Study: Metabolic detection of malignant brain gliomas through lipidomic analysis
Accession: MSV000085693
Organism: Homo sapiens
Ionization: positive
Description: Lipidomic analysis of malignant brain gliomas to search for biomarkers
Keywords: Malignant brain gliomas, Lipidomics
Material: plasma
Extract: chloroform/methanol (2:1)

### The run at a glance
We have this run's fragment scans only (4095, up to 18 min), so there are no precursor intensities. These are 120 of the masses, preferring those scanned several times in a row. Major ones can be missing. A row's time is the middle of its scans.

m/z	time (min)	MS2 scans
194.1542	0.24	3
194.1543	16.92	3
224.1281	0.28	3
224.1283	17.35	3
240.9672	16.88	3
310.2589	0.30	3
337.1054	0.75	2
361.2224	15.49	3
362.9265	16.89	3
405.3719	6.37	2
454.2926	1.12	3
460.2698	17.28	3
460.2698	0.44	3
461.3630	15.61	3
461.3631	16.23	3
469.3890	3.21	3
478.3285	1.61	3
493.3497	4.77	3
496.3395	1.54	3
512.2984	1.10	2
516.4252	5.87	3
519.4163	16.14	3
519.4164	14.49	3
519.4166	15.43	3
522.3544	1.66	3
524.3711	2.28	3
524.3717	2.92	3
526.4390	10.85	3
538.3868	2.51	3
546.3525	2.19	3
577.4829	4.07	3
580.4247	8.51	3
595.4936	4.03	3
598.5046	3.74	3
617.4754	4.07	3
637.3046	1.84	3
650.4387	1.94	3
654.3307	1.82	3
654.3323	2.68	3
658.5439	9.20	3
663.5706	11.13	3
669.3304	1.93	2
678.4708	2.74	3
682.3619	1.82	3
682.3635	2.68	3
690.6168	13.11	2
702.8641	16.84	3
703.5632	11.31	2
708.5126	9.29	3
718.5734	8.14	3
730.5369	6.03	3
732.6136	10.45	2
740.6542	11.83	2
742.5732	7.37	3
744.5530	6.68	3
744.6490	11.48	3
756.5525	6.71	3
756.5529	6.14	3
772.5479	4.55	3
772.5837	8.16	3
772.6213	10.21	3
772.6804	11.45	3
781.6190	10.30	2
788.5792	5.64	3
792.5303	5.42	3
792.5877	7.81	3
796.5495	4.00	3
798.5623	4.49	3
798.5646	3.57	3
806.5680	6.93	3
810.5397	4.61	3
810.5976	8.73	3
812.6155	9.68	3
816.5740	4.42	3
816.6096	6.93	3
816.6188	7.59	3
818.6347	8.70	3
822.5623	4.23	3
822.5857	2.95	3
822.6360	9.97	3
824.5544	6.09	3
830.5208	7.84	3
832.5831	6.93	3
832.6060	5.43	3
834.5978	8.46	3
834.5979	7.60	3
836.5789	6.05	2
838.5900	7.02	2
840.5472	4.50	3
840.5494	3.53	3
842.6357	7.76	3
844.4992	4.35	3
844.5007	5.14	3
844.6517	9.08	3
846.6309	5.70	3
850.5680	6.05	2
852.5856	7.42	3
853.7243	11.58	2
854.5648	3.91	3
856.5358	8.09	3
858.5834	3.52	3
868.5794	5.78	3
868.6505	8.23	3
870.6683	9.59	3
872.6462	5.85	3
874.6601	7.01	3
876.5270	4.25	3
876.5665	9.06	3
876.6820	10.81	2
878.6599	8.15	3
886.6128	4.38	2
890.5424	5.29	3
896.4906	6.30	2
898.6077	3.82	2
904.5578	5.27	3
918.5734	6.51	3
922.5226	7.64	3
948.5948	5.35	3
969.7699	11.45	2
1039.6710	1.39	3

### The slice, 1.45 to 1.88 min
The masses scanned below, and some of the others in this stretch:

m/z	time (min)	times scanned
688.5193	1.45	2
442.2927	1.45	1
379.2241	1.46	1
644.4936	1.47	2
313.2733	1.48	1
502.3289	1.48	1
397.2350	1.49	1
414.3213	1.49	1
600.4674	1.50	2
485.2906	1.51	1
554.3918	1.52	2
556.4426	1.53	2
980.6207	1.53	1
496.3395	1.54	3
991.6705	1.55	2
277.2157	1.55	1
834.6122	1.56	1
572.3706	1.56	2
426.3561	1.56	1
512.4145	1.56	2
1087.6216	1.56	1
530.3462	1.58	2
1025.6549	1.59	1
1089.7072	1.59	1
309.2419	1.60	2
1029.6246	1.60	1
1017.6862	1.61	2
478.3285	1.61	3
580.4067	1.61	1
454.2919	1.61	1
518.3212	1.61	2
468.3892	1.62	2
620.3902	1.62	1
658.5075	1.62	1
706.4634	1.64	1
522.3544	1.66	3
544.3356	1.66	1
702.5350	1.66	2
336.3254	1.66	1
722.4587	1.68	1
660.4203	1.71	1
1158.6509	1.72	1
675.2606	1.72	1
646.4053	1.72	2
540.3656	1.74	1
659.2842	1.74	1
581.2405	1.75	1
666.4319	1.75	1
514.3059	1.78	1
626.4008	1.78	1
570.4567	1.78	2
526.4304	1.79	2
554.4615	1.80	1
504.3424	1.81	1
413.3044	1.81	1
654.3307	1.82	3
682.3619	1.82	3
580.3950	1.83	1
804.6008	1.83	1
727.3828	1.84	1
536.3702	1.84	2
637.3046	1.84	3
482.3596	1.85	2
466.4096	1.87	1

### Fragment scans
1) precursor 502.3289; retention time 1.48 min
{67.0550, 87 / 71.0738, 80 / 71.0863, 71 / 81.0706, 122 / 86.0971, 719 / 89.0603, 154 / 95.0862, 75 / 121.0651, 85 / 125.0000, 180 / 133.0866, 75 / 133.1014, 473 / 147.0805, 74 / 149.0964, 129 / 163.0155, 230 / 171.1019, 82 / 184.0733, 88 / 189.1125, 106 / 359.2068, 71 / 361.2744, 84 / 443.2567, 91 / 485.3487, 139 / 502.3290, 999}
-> Ion formula probably C26H49NO6P+. This ion alone may not settle the call. (p = 0.71).
Assigned peaks:
- 502.3290 precursor
- 443.2567 C23H40O6P+
- 361.2744 C23H37O3+
- 171.1019 C9H15O3+
- 163.0155 C5H8O4P+
- 149.0964 C10H13O+
- 147.0805 C10H11O+
- 133.1014 C10H13+
- 125.0000 C2H6O4P+
- 121.0651 C8H9O+
- 95.0862 C7H11+
- 86.0971 C5H12N+
- 81.0706 C6H9+
- 71.0863 C5H11+
- 67.0550 C5H7+

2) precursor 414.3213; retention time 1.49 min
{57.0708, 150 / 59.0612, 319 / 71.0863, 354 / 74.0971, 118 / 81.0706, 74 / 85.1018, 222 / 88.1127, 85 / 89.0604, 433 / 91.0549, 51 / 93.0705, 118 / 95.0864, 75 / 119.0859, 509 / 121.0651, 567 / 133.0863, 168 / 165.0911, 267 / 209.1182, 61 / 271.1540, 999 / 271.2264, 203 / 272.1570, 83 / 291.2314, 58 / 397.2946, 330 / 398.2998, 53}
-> The ion is C23H44NO5+. (p = 1.00).
Assigned peaks:
- 397.2946 C23H41O5+
- 271.2264 C16H31O3+
- 271.1540 C14H23O5+
- 209.1182 C12H17O3+
- 165.0911 C10H13O2+
- 121.0651 C8H9O+
- 119.0859 C9H11+
- 95.0864 C7H11+
- 93.0705 C7H9+
- 91.0549 C7H7+
- 85.1018 C6H13+
- 81.0706 C6H9+
- 71.0863 C5H11+
- 57.0708 C4H9+

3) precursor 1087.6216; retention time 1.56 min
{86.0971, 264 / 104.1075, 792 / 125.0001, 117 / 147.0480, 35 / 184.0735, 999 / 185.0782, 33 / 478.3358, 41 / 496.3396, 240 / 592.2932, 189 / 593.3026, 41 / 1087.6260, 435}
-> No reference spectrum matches. No confident formula. By mass alone: 104.1075 C5H14NO+, 86.0971 C5H12N+.

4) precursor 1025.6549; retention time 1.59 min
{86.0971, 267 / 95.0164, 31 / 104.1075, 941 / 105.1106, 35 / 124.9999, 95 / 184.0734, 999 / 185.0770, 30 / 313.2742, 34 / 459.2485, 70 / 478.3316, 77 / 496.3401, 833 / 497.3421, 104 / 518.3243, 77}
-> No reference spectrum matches. No confident formula. By mass alone: 104.1075 C5H14NO+, 86.0971 C5H12N+.

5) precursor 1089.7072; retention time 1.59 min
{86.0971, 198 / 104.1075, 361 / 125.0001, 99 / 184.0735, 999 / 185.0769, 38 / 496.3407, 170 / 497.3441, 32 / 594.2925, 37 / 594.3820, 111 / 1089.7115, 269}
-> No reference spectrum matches. No confident formula. By mass alone: 104.1075 C5H14NO+, 86.0971 C5H12N+.

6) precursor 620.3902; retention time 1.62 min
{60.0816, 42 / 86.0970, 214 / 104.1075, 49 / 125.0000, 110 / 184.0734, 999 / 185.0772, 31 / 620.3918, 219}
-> The ion is C31H59NO9P+. (p = 0.99). Likely class: Glycerophospholipids.
Assigned peaks:
- 620.3918 precursor
- 125.0000 C2H6O4P+
- 104.1075 C5H14NO+
- 86.0970 C5H12N+
- 60.0816 C3H10N+

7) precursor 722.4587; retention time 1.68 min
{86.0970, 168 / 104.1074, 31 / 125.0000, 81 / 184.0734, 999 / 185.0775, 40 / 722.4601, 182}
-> Tentatively the lipid PC 28:2;O3 (C36H68NO11P, [M+H]+). (p = 0.56).
Assigned peaks:
- 722.4601 precursor
- 125.0000 C2H6O4P+
- 86.0970 C5H12N+

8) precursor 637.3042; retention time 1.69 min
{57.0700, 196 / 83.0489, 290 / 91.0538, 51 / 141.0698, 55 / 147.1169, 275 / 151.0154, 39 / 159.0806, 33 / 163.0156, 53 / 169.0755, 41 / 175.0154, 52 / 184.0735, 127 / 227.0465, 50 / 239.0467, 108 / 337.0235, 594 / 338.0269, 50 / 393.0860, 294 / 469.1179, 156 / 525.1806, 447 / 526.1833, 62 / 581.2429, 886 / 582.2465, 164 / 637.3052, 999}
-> Ion formula probably C33H51O8P2+. (p = 0.77).
Assigned peaks:
- 637.3052 precursor
- 581.2429 C29H43O8P2+
- 525.1806 C25H35O8P2+
- 469.1179 C21H27O8P2+
- 393.0860 C15H23O8P2+
- 227.0465 C10H12O4P+
- 175.0154 C6H8O4P+
- 163.0156 C5H8O4P+
- 151.0154 C4H8O4P+
- 147.1169 C11H15+
- 141.0698 C11H9+
- 91.0538 C7H7+
- 83.0489 C5H7O+
- 57.0700 C4H9+

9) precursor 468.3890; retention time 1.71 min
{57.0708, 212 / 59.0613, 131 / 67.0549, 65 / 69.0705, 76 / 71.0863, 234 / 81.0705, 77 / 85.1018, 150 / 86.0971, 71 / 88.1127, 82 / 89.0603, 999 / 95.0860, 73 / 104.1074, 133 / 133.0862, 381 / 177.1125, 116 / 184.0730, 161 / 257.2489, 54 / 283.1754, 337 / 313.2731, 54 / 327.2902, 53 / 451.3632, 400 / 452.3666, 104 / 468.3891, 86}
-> Tentatively Hexaethylene glycol monododecyl ether, CCCCCCCCCCCCOCCOCCOCCOCCOCCOCCO or a related isomer (C24H50O7, [M+NH4]+). (p = 0.61). Likely class: Organooxygen compounds.
Assigned peaks:
- 468.3891 precursor
- 451.3632 C24H51O7+
- 283.1754 C12H27O7+
- 257.2489 C16H33O2+
- 95.0860 C7H11+
- 85.1018 C6H13+
- 81.0705 C6H9+
- 71.0863 C5H11+
- 69.0705 C5H9+
- 67.0549 C5H7+
- 57.0708 C4H9+

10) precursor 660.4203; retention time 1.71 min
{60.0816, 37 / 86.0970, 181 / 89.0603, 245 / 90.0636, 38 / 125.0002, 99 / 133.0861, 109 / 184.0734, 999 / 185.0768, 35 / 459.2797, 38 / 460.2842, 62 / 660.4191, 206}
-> Ion formula probably C34H63NO9P+. (p = 0.51).
Assigned peaks:
- 660.4191 precursor
- 460.2842 C23H43NO6P+
- 125.0002 C2H6O4P+
- 86.0970 C5H12N+

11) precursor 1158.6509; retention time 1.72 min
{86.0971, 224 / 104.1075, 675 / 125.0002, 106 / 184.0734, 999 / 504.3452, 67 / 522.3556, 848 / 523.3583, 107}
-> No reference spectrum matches. No confident formula. By mass alone: 104.1075 C5H14NO+, 86.0971 C5H12N+.

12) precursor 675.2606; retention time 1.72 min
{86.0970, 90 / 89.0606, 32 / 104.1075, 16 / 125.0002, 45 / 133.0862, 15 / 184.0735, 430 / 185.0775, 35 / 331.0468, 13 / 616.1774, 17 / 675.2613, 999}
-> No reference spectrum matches. No confident formula. By mass alone: 89.0606 C4H9O2+, 86.0970 C5H12N+.

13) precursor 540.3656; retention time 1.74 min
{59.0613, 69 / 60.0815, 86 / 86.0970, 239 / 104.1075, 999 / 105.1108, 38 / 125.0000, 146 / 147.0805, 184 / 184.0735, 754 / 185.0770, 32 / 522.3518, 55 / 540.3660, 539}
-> Ion C26H55NO8P+, likely [M+H]+ of C26H54NO8P; structure open. (p = 0.94). Likely class: Glycerophospholipids.
Assigned peaks:
- 540.3660 precursor
- 147.0805 C10H11O+
- 125.0000 C2H6O4P+
- 104.1075 C5H14NO+
- 86.0970 C5H12N+
- 60.0815 C3H10N+

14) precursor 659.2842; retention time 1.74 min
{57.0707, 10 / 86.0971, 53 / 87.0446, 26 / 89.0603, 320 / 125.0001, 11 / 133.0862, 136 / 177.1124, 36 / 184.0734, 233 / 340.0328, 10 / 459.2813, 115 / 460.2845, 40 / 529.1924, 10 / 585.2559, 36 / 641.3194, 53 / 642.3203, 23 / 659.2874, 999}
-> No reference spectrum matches. No confident formula. By mass alone: 89.0603 C4H9O2+, 87.0446 C4H7O2+, 86.0971 C5H12N+.

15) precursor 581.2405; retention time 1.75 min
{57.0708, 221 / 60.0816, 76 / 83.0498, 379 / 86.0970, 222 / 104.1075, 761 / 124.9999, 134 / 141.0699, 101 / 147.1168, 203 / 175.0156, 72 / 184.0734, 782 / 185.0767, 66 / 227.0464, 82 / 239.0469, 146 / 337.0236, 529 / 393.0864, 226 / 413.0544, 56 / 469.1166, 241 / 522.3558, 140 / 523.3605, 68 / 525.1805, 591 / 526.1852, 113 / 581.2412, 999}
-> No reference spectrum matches. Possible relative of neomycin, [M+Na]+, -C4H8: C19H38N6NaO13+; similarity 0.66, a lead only. No confident formula. Precursor loses C4H8 to 525.1805. By mass alone: 147.1168 C11H15+, 141.0699 C11H9+, 104.1075 C5H14NO+, 86.0970 C5H12N+, 83.0498 C5H7O+, 60.0816 C3H10N+, 57.0708 C4H9+.

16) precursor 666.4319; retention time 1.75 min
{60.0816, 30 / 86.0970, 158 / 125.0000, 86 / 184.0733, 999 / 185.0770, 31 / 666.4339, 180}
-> Tentatively the lipid PC 25:1;O2 (C33H64NO10P, [M+H]+). (p = 0.70).
Assigned peaks:
- 666.4339 precursor
- 125.0000 C2H6O4P+
- 86.0970 C5H12N+

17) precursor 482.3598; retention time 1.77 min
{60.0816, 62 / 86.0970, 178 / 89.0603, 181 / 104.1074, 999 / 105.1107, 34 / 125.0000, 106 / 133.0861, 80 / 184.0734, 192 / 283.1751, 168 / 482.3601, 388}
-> [M+H]+ of LPC O-16:0, C24H52NO6P; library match, given at the level the spectrum supports. Belongs to ether lysophosphatidylcholine.
Assigned peaks:
- 482.3601 precursor
- 125.0000 C2H6O4P+
- 104.1074 C5H14NO+
- 86.0970 C5H12N+
- 60.0816 C3H10N+

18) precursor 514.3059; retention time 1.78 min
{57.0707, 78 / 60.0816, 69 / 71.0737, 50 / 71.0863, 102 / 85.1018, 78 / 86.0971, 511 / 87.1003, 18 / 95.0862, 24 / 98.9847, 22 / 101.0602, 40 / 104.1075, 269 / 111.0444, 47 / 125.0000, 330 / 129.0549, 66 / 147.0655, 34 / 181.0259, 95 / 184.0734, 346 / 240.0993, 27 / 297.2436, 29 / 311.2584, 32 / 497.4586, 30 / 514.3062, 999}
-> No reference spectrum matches. No confident formula. By mass alone: 104.1075 C5H14NO+, 86.0971 C5H12N+, 85.1018 C6H13+, 71.0863 C5H11+, 60.0816 C3H10N+, 57.0707 C4H9+.

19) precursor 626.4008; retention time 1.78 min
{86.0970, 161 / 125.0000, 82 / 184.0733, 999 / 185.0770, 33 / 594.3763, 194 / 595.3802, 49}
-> Ion formula probably C30H61NO10P+. This ion alone may not settle the call. (p = 0.78).
Assigned peaks:
- 594.3763 C29H57NO9P+
- 125.0000 C2H6O4P+
- 86.0970 C5H12N+

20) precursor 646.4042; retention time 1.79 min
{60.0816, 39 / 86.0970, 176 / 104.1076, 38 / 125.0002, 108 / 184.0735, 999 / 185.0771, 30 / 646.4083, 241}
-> Ion formula probably C33H61NO9P+.
Assigned peaks:
- 646.4083 precursor
- 125.0002 C2H6O4P+
- 86.0970 C5H12N+

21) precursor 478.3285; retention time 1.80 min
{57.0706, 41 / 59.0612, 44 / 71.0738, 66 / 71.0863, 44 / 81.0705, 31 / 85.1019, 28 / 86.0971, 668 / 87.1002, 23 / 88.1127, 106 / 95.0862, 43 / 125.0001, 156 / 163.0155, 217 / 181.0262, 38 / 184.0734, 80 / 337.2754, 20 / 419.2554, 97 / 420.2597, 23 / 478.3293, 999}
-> Probably LPC 16:0, C24H50NO7P, as [M+H-H2O]+. (p = 0.81).
Assigned peaks:
- 478.3293 precursor
- 419.2554 C21H40O6P+
- 181.0262 C5H10O5P+
- 163.0155 C5H8O4P+
- 125.0001 C2H6O4P+
- 95.0862 C7H11+
- 88.1127 C5H14N+
- 86.0971 C5H12N+
- 85.1019 C6H13+
- 81.0705 C6H9+
- 71.0863 C5H11+
- 57.0706 C4H9+

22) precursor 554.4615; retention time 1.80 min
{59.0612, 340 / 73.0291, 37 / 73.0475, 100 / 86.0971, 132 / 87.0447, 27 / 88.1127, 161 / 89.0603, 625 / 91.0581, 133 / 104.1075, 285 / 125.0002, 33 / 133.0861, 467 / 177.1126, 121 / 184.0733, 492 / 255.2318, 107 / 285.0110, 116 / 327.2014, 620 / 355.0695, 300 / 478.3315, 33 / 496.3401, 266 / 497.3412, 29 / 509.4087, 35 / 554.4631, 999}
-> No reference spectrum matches. No confident formula. By mass alone: 104.1075 C5H14NO+, 89.0603 C4H9O2+, 88.1127 C5H14N+, 86.0971 C5H12N+, 73.0291 C3H5O2+, 59.0612 C2H7N2+.

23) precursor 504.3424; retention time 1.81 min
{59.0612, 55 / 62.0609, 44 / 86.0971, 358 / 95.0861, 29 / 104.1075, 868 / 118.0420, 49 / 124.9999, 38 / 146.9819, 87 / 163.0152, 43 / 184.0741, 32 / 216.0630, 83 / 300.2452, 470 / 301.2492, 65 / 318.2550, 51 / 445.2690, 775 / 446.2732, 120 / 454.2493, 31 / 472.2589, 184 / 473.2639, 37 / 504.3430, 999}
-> Comes out with scan 17, and the two masses fit one molecule, C24H52NO6P, as [M+H]+ there and [M+Na]+ here. Tentatively the lipid LPC O-16:0 (C24H52NO6P, [M+Na]+). (p = 0.67).
Assigned peaks:
- 504.3430 precursor
- 445.2690 C21H43NaO6P+
- 146.9819 C2H5NaO4P+
- 104.1075 C5H14NO+
- 86.0971 C5H12N+
- 62.0609 C2H8NO+

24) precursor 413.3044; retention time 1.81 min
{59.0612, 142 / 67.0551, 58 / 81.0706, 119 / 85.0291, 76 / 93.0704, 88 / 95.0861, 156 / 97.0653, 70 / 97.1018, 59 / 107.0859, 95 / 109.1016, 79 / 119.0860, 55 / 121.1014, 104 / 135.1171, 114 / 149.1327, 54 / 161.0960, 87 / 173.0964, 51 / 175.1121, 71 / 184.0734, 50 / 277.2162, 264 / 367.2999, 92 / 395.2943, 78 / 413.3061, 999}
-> Ion C27H41O3+, likely [M+H]+ of C27H40O3; structure open. (p = 0.93). Likely class: Steroids and steroid derivatives.
Ranked candidates for C27H40O3 [M+H]+:
- CC(CCCC(C)C1CCC2C3C=CC4=CC(=O)CCC4(C)C3CCC12C)C(=O)O (in silico) (15%)
- COC(=O)CCCCC(C)C1CCC2C3C=CC4=CC(=O)CCC4(C)C3CCC12C (4%)
- something else (81%)
Assigned peaks:
- 413.3061 precursor
- 395.2943 C27H39O2+
- 367.2999 C26H39O+
- 277.2162 C18H29O2+
- 175.1121 C12H15O+
- 173.0964 C12H13O+
- 161.0960 C11H13O+
- 149.1327 C11H17+
- 135.1171 C10H15+
- 121.1014 C9H13+
- 119.0860 C9H11+
- 109.1016 C8H13+
- 107.0859 C8H11+
- 97.1018 C7H13+
- 97.0653 C6H9O+
- 95.0861 C7H11+
- 93.0704 C7H9+
- 85.0291 C4H5O2+
- 81.0706 C6H9+
- 67.0551 C5H7+

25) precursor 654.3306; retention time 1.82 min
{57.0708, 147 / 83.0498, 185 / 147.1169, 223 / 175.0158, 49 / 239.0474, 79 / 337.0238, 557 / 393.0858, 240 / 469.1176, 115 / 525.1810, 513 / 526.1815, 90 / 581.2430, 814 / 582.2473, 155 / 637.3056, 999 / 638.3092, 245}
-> [M+NH4]+ of C33H50O8P2; best candidate, uncertain: CC(C)(C)c1ccc(OP2(=O)OCC3(CO2)COP(=O)(Oc2ccc(C(C)(C)C)cc2C(C)(C)C)OC3)c(C(C)(C)C)c1. (p = 0.65). Likely class: Organic phosphoric acids and derivatives.
Ranked candidates for C33H50O8P2 [M+NH4]+:
- CC(C)(C)c1ccc(OP2(=O)OCC3(CO2)COP(=O)(Oc2ccc(C(C)(C)C)cc2C(C)(C)C)OC3)c(C(C)(C)C)c1 (65%)
- something else (35%)
Assigned peaks:
- 637.3056 C33H51O8P2+
- 581.2430 C29H43O8P2+
- 525.1810 C25H35O8P2+
- 469.1176 C21H27O8P2+
- 393.0858 C15H23O8P2+
- 337.0238 C11H15O8P2+
- 239.0474 C11H12O4P+
- 175.0158 C6H8O4P+
- 147.1169 C11H15+
- 83.0498 C5H7O+
- 57.0708 C4H9+

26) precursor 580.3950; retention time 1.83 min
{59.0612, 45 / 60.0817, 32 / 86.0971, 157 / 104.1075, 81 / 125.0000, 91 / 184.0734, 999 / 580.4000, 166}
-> The ion is C29H59NO8P+. (p = 1.00). Likely class: Glycerophospholipids.
Assigned peaks:
- 580.4000 precursor
- 125.0000 C2H6O4P+
- 104.1075 C5H14NO+
- 86.0971 C5H12N+

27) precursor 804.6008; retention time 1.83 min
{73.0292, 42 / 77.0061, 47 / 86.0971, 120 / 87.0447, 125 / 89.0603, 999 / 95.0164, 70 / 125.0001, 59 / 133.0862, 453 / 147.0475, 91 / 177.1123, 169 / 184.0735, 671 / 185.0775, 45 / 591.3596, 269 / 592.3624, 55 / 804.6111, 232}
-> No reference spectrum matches. No confident formula. By mass alone: 89.0603 C4H9O2+, 87.0447 C4H7O2+, 86.0971 C5H12N+.

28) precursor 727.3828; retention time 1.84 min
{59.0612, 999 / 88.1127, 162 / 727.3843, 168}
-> Ion formula probably C36H61N2O9P2+. This ion alone may not settle the call. (p = 0.74).
Assigned peaks:
- 727.3843 precursor
- 88.1127 C5H14N+
- 59.0612 C2H7N2+

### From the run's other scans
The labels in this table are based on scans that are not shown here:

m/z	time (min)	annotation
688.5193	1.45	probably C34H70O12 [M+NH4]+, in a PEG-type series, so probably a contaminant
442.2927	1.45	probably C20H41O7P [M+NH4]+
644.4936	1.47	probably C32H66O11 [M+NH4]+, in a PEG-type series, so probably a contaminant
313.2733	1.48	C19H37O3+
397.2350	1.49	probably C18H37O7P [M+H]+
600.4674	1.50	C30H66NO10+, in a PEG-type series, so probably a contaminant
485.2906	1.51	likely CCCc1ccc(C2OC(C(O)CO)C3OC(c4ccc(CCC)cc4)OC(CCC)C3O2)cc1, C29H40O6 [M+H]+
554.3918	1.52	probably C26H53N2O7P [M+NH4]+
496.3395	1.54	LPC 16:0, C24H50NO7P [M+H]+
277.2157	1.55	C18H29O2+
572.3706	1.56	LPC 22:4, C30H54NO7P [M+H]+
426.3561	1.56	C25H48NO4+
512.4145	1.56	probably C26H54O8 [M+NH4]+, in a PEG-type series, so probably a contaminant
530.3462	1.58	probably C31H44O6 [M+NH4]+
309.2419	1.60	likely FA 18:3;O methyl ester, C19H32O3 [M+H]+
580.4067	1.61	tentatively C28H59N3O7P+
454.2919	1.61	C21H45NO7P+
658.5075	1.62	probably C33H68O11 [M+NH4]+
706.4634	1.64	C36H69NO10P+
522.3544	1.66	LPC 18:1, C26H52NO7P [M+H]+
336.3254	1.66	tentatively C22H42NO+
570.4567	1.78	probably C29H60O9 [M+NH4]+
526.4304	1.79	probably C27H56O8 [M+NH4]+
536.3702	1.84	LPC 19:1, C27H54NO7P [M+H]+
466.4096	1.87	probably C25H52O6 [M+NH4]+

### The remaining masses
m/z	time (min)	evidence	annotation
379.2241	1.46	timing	probably [M+H-H2O]+ of the molecule that gives 397.2350 (C18H37O7P)
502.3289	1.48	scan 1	tentatively C26H49NO6P+
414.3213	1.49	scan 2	C23H44NO5+
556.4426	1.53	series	likely an ethoxylated polymer, one of a series with steps of C2H4O
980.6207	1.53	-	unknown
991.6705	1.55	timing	probably [2M+H]+ of the molecule that gives 496.3395 (LPC 16:0)
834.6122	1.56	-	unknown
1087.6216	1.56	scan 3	unknown
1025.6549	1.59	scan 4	unknown
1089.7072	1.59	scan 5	unknown
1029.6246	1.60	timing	probably [2M+K]+ of the molecule that gives 496.3395 (LPC 16:0)
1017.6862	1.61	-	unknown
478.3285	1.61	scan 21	likely LPC 16:0, C24H50NO7P [M+H-H2O]+
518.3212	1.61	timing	probably [M+Na]+ of the molecule that gives 496.3395 (LPC 16:0)
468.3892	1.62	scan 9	tentatively Hexaethylene glycol monododecyl ether or an isomer, C24H50O7 [M+NH4]+, usually a lab contaminant
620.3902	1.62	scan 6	C31H59NO9P+
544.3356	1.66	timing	probably [M+Na]+ of the molecule that gives 522.3544 (LPC 18:1)
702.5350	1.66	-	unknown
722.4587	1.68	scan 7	tentatively PC 28:2;O3, C36H68NO11P [M+H]+
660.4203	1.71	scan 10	tentatively C34H63NO9P+
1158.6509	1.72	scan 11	unknown
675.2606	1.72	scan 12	unknown
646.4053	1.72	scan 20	tentatively C33H61NO9P+
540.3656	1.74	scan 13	probably C26H54NO8P [M+H]+
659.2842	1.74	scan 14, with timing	probably [M+Na]+ of the molecule that gives 654.3307 (C33H50O8P2), usually a lab contaminant
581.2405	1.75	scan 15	unknown
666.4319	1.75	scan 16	tentatively PC 25:1;O2, C33H64NO10P [M+H]+
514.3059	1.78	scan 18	unknown
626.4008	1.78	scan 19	tentatively C30H61NO10P+
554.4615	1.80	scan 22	unknown
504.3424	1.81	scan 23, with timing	probably [M+Na]+ of the molecule that gives 482.3596 (putatively LPC O-16:0)
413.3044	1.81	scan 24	probably C27H40O3 [M+H]+
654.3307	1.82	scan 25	tentatively CC(C)(C)c1ccc(OP2(=O)OCC3(CO2)COP(=O)(Oc2ccc(C(C)(C)C)cc2C(C)(C)C)OC3)c(C(C)(C)C)c1, C33H50O8P2 [M+NH4]+, usually a lab contaminant
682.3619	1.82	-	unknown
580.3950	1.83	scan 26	C29H59NO8P+
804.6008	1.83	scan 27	unknown
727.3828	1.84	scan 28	tentatively C36H61N2O9P2+
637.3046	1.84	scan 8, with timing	probably [M+H]+ of the molecule that gives 654.3307 (C33H50O8P2), usually a lab contaminant
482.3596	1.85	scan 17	putatively LPC O-16:0, C24H52NO6P [M+H]+

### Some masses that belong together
- At 1.49 min, 2 masses probably come from one molecule, C18H37O7P: 397.2350 [M+H]+ and 379.2241 [M+H-H2O]+.
- At 1.54 min, 4 masses probably come from one molecule, LPC 16:0 (C24H50NO7P): 496.3395 [M+H]+, 518.3212 [M+Na]+, 991.6705 [2M+H]+ and 1029.6246 [2M+K]+.
- At 1.66 min, 2 masses probably come from one molecule, LPC 18:1 (C26H52NO7P): 522.3544 [M+H]+ and 544.3356 [M+Na]+.
- At 1.82 min, 3 masses probably come from one molecule, tentatively CC(C)(C)c1ccc(OP2(=O)OCC3(CO2)COP(=O)(Oc2ccc(C(C)(C)C)cc2C(C)(C)C)OC3)c(C(C)(C)C)c1 (C33H50O8P2), usually a lab contaminant: 654.3307 [M+NH4]+, 637.3046 [M+H]+ and 659.2842 [M+Na]+.
- At 1.85 min, 2 masses probably come from one molecule, putatively LPC O-16:0 (C24H52NO6P): 482.3596 [M+H]+ and 504.3424 [M+Na]+.